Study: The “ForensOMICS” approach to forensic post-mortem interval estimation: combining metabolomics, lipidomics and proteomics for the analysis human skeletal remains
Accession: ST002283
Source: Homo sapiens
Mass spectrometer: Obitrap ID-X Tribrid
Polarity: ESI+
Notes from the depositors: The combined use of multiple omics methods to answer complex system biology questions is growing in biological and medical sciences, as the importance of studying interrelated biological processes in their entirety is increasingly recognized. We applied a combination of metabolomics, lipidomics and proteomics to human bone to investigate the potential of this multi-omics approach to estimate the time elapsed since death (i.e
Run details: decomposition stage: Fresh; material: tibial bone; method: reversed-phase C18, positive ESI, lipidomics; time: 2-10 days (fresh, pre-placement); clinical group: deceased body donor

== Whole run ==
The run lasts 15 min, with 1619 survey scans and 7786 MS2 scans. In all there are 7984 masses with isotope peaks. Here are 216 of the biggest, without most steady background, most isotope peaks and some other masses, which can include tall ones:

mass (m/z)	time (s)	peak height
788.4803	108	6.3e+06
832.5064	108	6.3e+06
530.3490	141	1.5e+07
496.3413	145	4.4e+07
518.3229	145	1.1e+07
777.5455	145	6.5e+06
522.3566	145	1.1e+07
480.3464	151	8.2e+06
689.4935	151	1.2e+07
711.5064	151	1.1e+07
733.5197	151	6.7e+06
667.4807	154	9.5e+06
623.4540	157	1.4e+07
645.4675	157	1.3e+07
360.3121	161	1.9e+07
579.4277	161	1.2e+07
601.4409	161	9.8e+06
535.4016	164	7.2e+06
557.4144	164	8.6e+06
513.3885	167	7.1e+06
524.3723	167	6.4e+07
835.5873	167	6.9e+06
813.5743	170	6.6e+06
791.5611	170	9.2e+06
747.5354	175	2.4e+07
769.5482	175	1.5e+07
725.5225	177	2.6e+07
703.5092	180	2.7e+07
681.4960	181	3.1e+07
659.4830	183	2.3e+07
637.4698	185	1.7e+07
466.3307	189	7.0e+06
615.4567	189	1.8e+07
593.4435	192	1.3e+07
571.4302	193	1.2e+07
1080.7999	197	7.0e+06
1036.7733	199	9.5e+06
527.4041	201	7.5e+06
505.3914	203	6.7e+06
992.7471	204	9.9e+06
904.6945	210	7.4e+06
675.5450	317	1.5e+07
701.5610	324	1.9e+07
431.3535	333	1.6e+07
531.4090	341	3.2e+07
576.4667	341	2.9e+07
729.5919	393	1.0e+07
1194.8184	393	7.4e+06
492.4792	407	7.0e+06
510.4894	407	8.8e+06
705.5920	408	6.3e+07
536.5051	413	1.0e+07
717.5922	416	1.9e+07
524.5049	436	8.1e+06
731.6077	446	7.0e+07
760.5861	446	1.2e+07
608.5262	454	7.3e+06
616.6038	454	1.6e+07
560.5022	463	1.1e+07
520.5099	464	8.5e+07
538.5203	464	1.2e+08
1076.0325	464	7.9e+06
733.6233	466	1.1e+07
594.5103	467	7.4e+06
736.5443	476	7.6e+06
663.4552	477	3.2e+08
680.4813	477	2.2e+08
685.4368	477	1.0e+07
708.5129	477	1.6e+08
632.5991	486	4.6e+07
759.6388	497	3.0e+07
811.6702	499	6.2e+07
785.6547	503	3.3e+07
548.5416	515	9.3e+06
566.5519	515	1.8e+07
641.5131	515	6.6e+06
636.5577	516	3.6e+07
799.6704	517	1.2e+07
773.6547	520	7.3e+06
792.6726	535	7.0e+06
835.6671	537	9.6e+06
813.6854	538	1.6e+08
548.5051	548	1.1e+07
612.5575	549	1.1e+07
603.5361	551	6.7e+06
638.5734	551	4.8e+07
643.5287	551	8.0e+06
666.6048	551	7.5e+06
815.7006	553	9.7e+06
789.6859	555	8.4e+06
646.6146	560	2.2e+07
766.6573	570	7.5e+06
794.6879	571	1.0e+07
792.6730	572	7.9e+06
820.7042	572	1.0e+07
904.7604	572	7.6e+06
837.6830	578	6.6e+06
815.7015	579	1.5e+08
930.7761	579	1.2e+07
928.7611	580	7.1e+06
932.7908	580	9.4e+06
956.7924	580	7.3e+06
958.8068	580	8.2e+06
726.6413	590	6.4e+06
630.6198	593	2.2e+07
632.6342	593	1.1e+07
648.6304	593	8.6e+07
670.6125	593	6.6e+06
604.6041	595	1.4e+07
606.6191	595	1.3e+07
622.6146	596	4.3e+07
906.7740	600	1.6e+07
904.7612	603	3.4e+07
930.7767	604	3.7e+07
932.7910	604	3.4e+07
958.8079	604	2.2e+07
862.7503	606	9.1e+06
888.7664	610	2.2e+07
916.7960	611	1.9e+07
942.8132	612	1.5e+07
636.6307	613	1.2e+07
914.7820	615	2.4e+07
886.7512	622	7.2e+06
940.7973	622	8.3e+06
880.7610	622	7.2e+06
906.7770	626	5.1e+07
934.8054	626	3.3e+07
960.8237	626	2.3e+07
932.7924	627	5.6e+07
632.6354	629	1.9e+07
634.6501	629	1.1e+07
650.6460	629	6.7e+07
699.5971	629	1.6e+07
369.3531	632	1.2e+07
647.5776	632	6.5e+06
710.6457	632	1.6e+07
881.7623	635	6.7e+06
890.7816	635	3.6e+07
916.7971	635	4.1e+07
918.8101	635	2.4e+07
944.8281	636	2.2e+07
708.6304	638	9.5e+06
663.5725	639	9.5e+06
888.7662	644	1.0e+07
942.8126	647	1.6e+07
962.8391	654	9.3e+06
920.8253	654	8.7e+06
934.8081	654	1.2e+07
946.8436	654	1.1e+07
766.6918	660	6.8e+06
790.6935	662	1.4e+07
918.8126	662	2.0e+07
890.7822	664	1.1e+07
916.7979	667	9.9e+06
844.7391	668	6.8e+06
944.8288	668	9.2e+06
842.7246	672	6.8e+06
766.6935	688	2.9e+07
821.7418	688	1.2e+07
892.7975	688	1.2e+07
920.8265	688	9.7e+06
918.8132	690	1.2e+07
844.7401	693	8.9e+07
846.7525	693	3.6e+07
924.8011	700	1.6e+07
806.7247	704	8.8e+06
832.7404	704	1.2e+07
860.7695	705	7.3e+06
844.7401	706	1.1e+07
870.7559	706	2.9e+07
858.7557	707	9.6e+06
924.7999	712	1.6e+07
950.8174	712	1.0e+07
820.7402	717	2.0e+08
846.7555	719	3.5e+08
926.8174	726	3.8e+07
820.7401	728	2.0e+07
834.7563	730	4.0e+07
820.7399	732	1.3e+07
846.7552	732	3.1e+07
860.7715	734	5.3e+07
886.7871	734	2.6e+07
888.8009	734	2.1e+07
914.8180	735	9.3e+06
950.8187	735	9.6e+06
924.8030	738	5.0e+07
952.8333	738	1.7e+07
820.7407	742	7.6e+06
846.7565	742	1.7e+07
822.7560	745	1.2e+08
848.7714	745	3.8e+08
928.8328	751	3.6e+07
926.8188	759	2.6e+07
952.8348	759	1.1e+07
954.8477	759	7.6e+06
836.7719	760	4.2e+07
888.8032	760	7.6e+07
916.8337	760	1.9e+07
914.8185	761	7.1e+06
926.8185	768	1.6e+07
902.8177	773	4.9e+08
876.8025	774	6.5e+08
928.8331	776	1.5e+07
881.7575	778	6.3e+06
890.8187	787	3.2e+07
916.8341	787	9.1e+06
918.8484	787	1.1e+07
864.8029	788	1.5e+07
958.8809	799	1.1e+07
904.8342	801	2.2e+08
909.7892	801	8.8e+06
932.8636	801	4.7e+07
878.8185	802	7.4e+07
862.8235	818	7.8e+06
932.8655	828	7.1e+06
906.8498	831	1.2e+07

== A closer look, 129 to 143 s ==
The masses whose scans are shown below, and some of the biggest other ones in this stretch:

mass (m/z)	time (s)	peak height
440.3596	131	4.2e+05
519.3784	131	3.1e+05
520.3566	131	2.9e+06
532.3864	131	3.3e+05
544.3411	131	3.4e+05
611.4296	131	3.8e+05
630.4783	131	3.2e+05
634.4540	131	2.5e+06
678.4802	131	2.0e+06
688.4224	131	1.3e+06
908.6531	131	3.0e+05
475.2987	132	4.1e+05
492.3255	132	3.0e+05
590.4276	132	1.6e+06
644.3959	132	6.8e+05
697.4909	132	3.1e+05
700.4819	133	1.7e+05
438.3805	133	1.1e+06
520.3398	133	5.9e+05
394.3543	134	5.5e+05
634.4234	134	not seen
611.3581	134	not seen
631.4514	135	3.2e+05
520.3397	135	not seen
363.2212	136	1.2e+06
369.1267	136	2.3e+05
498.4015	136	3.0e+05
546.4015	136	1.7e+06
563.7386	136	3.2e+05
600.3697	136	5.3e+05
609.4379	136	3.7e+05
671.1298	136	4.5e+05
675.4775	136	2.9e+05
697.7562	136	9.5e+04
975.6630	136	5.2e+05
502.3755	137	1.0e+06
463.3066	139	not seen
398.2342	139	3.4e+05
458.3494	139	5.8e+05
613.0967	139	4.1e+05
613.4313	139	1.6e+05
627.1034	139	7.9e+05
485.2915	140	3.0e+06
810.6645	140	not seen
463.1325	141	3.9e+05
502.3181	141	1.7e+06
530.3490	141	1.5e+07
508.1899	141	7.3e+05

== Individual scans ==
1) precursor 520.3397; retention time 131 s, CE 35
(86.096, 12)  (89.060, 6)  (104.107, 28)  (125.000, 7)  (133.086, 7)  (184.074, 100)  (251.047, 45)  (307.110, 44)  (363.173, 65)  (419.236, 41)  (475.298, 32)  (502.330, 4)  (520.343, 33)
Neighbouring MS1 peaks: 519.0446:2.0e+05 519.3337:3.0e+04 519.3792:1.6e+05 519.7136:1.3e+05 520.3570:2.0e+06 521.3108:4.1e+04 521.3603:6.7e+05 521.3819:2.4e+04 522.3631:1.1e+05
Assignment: [M+H]+ of LPC 18:2, C26H50NO7P (rule-based lipid annotation). The chain is known only by its carbons and double bonds.
Peak formulas, by exact mass: 86.096 C5H12N+; 104.107 C5H14NO+; 125.000 C2H6O4P+; 184.074 C5H15NO4P+; 251.047 C12H12O4P+; 502.330 C26H49NO6P+; 520.343 C26H51NO7P+ precursor

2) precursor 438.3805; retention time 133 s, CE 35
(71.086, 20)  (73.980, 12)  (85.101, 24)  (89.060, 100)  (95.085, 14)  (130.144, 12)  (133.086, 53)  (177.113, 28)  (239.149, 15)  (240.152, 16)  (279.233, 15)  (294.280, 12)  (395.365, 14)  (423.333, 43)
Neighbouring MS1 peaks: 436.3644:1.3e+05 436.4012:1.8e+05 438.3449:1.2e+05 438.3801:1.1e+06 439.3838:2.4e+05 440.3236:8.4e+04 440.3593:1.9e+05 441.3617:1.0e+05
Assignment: Tentative composition C23H52NO6+. The call may need more than this one scan.
Peak formulas, by exact mass: 71.086 C5H11+; 85.101 C6H13+; 95.085 C7H11+; 239.149 C10H23O6+
Structure candidates for C23H48O6 [M+NH4]+, most likely first: 10% 2-[2-[2-[2-(2-tridecoxyethoxy)ethoxy]ethoxy]ethoxy]ethanol, CCCCCCCCCCCCCOCCOCCOCCOCCOCCO; 6% CCCCCCCCCCCC(C)OCCOCCOCCOCCOCCO (in silico); 84% none of these

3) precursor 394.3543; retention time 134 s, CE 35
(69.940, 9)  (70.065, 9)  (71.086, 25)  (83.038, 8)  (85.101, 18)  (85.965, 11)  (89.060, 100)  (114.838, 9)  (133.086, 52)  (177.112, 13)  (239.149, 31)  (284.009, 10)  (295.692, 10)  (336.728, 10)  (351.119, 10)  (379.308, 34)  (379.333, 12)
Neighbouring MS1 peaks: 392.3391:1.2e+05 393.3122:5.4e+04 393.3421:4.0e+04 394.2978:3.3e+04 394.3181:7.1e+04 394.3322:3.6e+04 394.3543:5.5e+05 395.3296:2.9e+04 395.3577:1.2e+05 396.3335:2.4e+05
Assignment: C21H48NO5+; most likely C21H44O5 as [M+NH4]+. No structure assigned. Class: Organooxygen compounds. This scan alone may not settle the call.
Peak formulas, by exact mass: 71.086 C5H11+; 85.101 C6H13+
Structure candidates for C21H44O5 [M+NH4]+, most likely first: 44% 2-[2-[2-(2-tridecoxyethoxy)ethoxy]ethoxy]ethanol, CCCCCCCCCCCCCOCCOCCOCCOCCO; 56% none of these

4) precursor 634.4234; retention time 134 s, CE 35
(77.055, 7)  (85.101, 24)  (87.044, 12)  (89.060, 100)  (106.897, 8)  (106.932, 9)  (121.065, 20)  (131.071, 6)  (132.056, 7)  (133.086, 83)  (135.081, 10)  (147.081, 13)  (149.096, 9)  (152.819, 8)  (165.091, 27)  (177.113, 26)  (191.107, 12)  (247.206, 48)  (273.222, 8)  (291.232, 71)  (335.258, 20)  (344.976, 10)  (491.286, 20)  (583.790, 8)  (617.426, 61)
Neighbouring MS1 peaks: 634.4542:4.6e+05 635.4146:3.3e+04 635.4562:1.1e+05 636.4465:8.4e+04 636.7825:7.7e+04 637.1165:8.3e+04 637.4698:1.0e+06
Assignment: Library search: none. Formula: undetermined. By mass alone: 149.096 C10H13O+, 135.081 C9H11O+, 121.065 C8H9O+, 89.060 C4H9O2+, 87.044 C4H7O2+, 85.101 C6H13+. Possible markers: 89.060 (polyethylene glycol unit).

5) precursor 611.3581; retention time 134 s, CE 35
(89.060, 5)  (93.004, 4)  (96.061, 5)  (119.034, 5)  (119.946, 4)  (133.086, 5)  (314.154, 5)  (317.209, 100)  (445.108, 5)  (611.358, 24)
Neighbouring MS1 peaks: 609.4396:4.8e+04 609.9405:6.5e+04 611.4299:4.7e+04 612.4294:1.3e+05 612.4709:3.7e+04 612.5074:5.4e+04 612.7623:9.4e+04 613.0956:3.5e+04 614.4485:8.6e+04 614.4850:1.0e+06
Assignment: Tentative composition C34H52NaO8+. This scan alone may not settle the call.
Peak formulas, by exact mass: 119.034 C4H7O4+; 317.209 C18H30NaO3+; 611.358 C34H52NaO8+ precursor

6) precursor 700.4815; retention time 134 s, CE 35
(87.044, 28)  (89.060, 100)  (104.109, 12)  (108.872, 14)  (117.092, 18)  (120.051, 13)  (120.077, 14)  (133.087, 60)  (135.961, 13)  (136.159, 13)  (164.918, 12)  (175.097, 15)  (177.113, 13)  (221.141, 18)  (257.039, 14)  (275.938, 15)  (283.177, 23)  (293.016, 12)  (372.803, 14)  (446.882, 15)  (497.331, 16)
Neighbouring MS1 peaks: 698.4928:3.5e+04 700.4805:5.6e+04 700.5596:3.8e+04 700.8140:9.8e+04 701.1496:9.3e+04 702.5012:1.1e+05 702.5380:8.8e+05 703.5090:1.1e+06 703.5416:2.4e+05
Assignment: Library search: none. Formula: undetermined. By mass alone: 89.060 C4H9O2+, 87.044 C4H7O2+. Possible markers: 89.060 (polyethylene glycol unit). The spectrum may be mixed.

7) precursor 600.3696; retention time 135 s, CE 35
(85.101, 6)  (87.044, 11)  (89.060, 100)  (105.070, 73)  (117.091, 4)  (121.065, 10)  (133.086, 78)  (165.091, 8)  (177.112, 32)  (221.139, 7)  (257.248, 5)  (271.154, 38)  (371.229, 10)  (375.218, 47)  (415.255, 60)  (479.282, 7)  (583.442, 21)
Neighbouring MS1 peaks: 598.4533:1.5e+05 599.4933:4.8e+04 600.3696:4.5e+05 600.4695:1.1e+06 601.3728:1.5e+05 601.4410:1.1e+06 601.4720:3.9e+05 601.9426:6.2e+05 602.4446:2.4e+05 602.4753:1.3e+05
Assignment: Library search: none. Formula: undetermined. By mass alone: 121.065 C8H9O+, 105.070 C8H9+, 89.060 C4H9O2+, 87.044 C4H7O2+, 85.101 C6H13+. Possible markers: 89.060 (polyethylene glycol unit). The spectrum may be mixed.

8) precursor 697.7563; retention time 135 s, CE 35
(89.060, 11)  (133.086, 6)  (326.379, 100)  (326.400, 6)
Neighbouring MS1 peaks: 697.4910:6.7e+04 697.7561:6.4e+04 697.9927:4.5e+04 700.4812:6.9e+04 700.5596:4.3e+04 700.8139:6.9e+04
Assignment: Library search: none. Formula: undetermined. By mass alone: 89.060 C4H9O2+. The spectrum may be mixed.

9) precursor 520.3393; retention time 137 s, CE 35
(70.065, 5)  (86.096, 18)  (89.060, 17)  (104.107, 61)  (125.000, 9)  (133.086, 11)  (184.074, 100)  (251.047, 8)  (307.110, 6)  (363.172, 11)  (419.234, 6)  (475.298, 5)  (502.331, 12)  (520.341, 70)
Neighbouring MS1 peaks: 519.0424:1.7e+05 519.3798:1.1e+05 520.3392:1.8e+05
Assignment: Level 3: LPC 18:2 | C26H50NO7P | [M+H]+. The chain is known only by its carbons and double bonds.
Peak formulas, by exact mass: 70.065 C4H8N+; 86.096 C5H12N+; 104.107 C5H14NO+; 125.000 C2H6O4P+; 184.074 C5H15NO4P+; 251.047 C12H12O4P+; 502.331 C26H49NO6P+; 520.341 C26H51NO7P+ precursor

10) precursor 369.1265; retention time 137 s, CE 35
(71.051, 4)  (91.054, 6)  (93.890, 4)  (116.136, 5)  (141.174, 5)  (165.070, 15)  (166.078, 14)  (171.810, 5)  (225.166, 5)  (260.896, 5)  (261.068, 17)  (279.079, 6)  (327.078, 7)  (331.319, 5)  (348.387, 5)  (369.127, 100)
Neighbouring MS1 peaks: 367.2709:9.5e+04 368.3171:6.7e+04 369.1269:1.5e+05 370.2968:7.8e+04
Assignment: [M+H]+ of C21H21O4P; a weak lead is Tris(4-methylphenyl) phosphate, Cc1ccc(OP(=O)(Oc2ccc(C)cc2)Oc2ccc(C)cc2)cc1 or something close to it. Class: Organic phosphoric acids and derivatives.
Peak formulas, by exact mass: 91.054 C7H7+; 165.070 C13H9+; 166.078 C13H10+•; 261.068 C14H14O3P+; 279.079 C14H16O4P+; 327.078 C18H16O4P+; 369.127 C21H22O4P+ precursor
Structure candidates for C21H21O4P [M+H]+, most likely first: 34% Tris(4-methylphenyl) phosphate, Cc1ccc(OP(=O)(Oc2ccc(C)cc2)Oc2ccc(C)cc2)cc1; 21% Tri-o-tolyl phosphate, Cc1ccccc1OP(=O)(Oc1ccccc1C)Oc1ccccc1C; 10% Tri-m-Tolyl Phosphate, Cc1cccc(OP(=O)(Oc2cccc(C)c2)Oc2cccc(C)c2)c1; 8% Cc1ccc(OP(=O)(Oc2cccc(C)c2)Oc2cccc(C)c2)cc1; 8% (3-methylphenyl) bis(4-methylphenyl) phosphate, Cc1ccc(OP(=O)(Oc2ccc(C)cc2)Oc2cccc(C)c2)cc1; 19% none of these

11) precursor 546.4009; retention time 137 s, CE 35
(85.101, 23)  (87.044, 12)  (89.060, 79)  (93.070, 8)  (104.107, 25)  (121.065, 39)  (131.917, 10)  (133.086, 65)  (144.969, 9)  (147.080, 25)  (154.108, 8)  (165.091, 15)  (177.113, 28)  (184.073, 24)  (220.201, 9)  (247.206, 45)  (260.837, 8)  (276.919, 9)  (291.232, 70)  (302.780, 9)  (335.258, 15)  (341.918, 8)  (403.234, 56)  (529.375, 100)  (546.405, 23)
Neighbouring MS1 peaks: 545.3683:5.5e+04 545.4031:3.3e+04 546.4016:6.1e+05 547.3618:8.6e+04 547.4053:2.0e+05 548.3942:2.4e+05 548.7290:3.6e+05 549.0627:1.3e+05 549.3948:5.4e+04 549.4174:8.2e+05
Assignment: Composition C29H56NO8+; not identified further. Class: Benzene and substituted derivatives.
Peak formulas, by exact mass: 85.101 C6H13+; 87.044 C4H7O2+; 93.070 C7H9+; 121.065 C8H9O+; 147.080 C10H11O+; 165.091 C10H13O2+; 247.206 C17H27O+; 291.232 C19H31O2+; 403.234 C20H35O8+; 529.375 C29H53O8+; 546.405 C29H56NO8+ precursor

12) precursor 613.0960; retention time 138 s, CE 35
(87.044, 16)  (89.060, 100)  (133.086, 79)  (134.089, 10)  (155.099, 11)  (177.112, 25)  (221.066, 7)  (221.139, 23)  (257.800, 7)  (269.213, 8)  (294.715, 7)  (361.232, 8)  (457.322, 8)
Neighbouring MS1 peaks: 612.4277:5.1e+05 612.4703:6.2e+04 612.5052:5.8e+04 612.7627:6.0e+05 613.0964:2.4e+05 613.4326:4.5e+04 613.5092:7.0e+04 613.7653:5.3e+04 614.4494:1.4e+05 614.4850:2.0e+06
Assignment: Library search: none. Formula candidates: C30H22NaO13+ 0.55. The first would be C30H22O13 as [M+Na]+. Assuming C30H22NaO13+: fragments: 89.060 C4H9O2+, 87.044 C4H7O2+. The spectrum may be mixed.

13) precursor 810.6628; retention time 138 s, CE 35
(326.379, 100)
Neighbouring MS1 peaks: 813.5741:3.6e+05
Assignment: Tentative composition C51H88NO6+.
Peak formulas, by exact mass: 326.379 C22H48N+

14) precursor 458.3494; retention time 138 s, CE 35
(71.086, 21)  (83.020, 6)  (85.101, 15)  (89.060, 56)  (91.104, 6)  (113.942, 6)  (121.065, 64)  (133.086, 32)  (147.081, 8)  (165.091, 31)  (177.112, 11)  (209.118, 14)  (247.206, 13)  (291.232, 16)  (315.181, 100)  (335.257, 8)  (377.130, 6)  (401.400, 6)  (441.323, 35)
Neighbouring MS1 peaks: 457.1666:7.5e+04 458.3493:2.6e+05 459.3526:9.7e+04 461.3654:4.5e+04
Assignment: C25H48NO6+; most likely C25H44O6 as [M+NH4]+. No structure assigned. Class: Benzene and substituted derivatives.
Peak formulas, by exact mass: 71.086 C5H11+; 85.101 C6H13+; 121.065 C8H9O+; 147.081 C10H11O+; 165.091 C10H13O2+; 209.118 C12H17O3+; 247.206 C17H27O+; 315.181 C16H27O6+
Structure candidates for C25H44O6 [M+NH4]+, most likely first: 28% CCCCCCC(C)(C)c1ccc(OCCOCCOCCOCCOCCO)cc1; 14% CCCCCCCCCc1ccc(OCCOCCOCCOCCOCCO)cc1; 58% none of these

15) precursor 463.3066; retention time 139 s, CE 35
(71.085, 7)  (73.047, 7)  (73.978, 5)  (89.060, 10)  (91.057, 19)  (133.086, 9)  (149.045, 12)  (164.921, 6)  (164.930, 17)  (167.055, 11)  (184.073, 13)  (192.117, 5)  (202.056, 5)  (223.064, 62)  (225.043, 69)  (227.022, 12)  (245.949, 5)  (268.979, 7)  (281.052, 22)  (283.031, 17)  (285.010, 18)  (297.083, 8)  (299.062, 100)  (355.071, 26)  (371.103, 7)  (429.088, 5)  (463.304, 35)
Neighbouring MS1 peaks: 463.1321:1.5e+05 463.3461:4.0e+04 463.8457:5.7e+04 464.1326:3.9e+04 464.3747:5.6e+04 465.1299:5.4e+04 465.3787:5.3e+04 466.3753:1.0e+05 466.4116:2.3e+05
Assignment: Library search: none. Formula: undetermined. By mass alone: 89.060 C4H9O2+, 71.085 C5H11+.

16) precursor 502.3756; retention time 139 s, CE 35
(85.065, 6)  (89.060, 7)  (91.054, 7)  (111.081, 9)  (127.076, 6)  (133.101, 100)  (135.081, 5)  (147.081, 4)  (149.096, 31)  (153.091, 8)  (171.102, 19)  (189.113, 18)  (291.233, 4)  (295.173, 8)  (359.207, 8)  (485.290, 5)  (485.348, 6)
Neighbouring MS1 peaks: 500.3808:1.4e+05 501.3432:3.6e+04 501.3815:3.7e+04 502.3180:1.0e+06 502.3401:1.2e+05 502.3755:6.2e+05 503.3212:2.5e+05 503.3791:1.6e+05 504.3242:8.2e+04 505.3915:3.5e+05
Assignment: Tentative composition C27H52NO7+. The spectrum may be mixed.
Peak formulas, by exact mass: 85.065 C5H9O+; 91.054 C7H7+; 111.081 C7H11O+; 127.076 C7H11O2+; 135.081 C9H11O+; 147.081 C10H11O+; 149.096 C10H13O+; 153.091 C9H13O2+; 171.102 C9H15O3+; 189.113 C9H17O4+; 359.207 C18H31O7+; 485.348 C27H49O7+
Structure candidates for C27H48O7 [M+NH4]+, most likely first: 41% CCCCCCCCCc1ccc(OCCOCCOCCOCCOCCOCCO)cc1; 59% none of these

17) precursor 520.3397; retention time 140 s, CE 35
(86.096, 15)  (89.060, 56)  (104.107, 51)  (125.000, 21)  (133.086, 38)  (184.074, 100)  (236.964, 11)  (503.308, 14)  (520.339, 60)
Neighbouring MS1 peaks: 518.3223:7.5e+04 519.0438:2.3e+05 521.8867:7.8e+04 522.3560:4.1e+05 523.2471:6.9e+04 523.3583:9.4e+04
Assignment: Level 3: LPC 18:2 | C26H50NO7P | [M+H]+.
Peak formulas, by exact mass: 86.096 C5H12N+; 104.107 C5H14NO+; 125.000 C2H6O4P+; 184.074 C5H15NO4P+; 520.339 C26H51NO7P+ precursor

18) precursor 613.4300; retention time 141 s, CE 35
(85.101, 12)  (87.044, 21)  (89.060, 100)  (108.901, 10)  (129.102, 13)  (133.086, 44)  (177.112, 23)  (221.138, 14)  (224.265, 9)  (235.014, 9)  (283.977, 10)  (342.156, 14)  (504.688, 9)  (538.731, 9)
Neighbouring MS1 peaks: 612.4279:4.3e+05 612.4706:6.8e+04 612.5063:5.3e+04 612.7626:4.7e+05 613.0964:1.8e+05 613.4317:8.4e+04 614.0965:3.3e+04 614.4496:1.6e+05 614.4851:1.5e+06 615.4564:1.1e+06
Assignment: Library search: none. Formula candidates: C30H57N6O7+ 0.16. By mass alone: 129.102 C6H13N2O+, 89.060 C4H9O2+, 87.044 C4H7O2+, 85.101 C6H13+. Possible markers: 89.060 (polyethylene glycol unit). The spectrum may be mixed.

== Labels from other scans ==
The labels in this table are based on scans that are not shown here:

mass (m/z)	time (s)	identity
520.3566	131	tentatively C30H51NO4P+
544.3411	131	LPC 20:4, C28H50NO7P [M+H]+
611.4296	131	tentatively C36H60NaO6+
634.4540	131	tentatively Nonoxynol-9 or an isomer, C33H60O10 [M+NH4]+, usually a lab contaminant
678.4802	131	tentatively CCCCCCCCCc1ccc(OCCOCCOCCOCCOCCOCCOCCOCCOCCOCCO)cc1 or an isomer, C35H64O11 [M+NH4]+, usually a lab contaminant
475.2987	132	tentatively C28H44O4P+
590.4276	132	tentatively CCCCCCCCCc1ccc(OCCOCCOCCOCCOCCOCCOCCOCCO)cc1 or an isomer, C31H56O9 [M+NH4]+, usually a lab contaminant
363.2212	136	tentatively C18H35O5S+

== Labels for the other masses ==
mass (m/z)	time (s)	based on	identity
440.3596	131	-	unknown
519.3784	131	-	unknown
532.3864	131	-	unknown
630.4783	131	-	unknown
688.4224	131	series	probably an ethoxylated polymer, one of a series 44.026 Da apart in neutral mass
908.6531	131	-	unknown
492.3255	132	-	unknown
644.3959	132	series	probably an ethoxylated polymer, one of a series 44.026 Da apart in neutral mass
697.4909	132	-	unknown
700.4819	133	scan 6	unknown
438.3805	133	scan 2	tentatively C23H52NO6+
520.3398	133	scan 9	LPC 18:2, C26H50NO7P [M+H]+
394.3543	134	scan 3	probably C21H44O5 [M+NH4]+
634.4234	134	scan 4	unknown
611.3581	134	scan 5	tentatively C34H52NaO8+ (not in the survey scan, so doubtful)
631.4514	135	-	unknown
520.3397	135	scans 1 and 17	LPC 18:2, C26H50NO7P [M+H]+ (not in the survey scan, so doubtful)
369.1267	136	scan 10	tentatively Tris(4-methylphenyl) phosphate or an isomer, C21H21O4P [M+H]+, usually a lab contaminant
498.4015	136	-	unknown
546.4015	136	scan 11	C29H56NO8+, in a PEG-type series, so probably a contaminant
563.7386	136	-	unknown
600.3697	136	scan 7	unknown
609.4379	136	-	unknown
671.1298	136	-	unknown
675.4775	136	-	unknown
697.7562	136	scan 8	unknown
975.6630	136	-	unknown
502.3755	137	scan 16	tentatively C27H52NO7+ (the spectrum may be mixed), in a PEG-type series, so probably a contaminant
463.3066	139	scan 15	unknown
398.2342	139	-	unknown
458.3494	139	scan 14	probably C25H44O6 [M+NH4]+
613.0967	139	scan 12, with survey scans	probably an isotope peak of 612.4280
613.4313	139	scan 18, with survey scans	probably an isotope peak of 612.4280
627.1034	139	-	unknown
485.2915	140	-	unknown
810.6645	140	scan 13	tentatively C51H88NO6+ (not in the survey scan, so doubtful)
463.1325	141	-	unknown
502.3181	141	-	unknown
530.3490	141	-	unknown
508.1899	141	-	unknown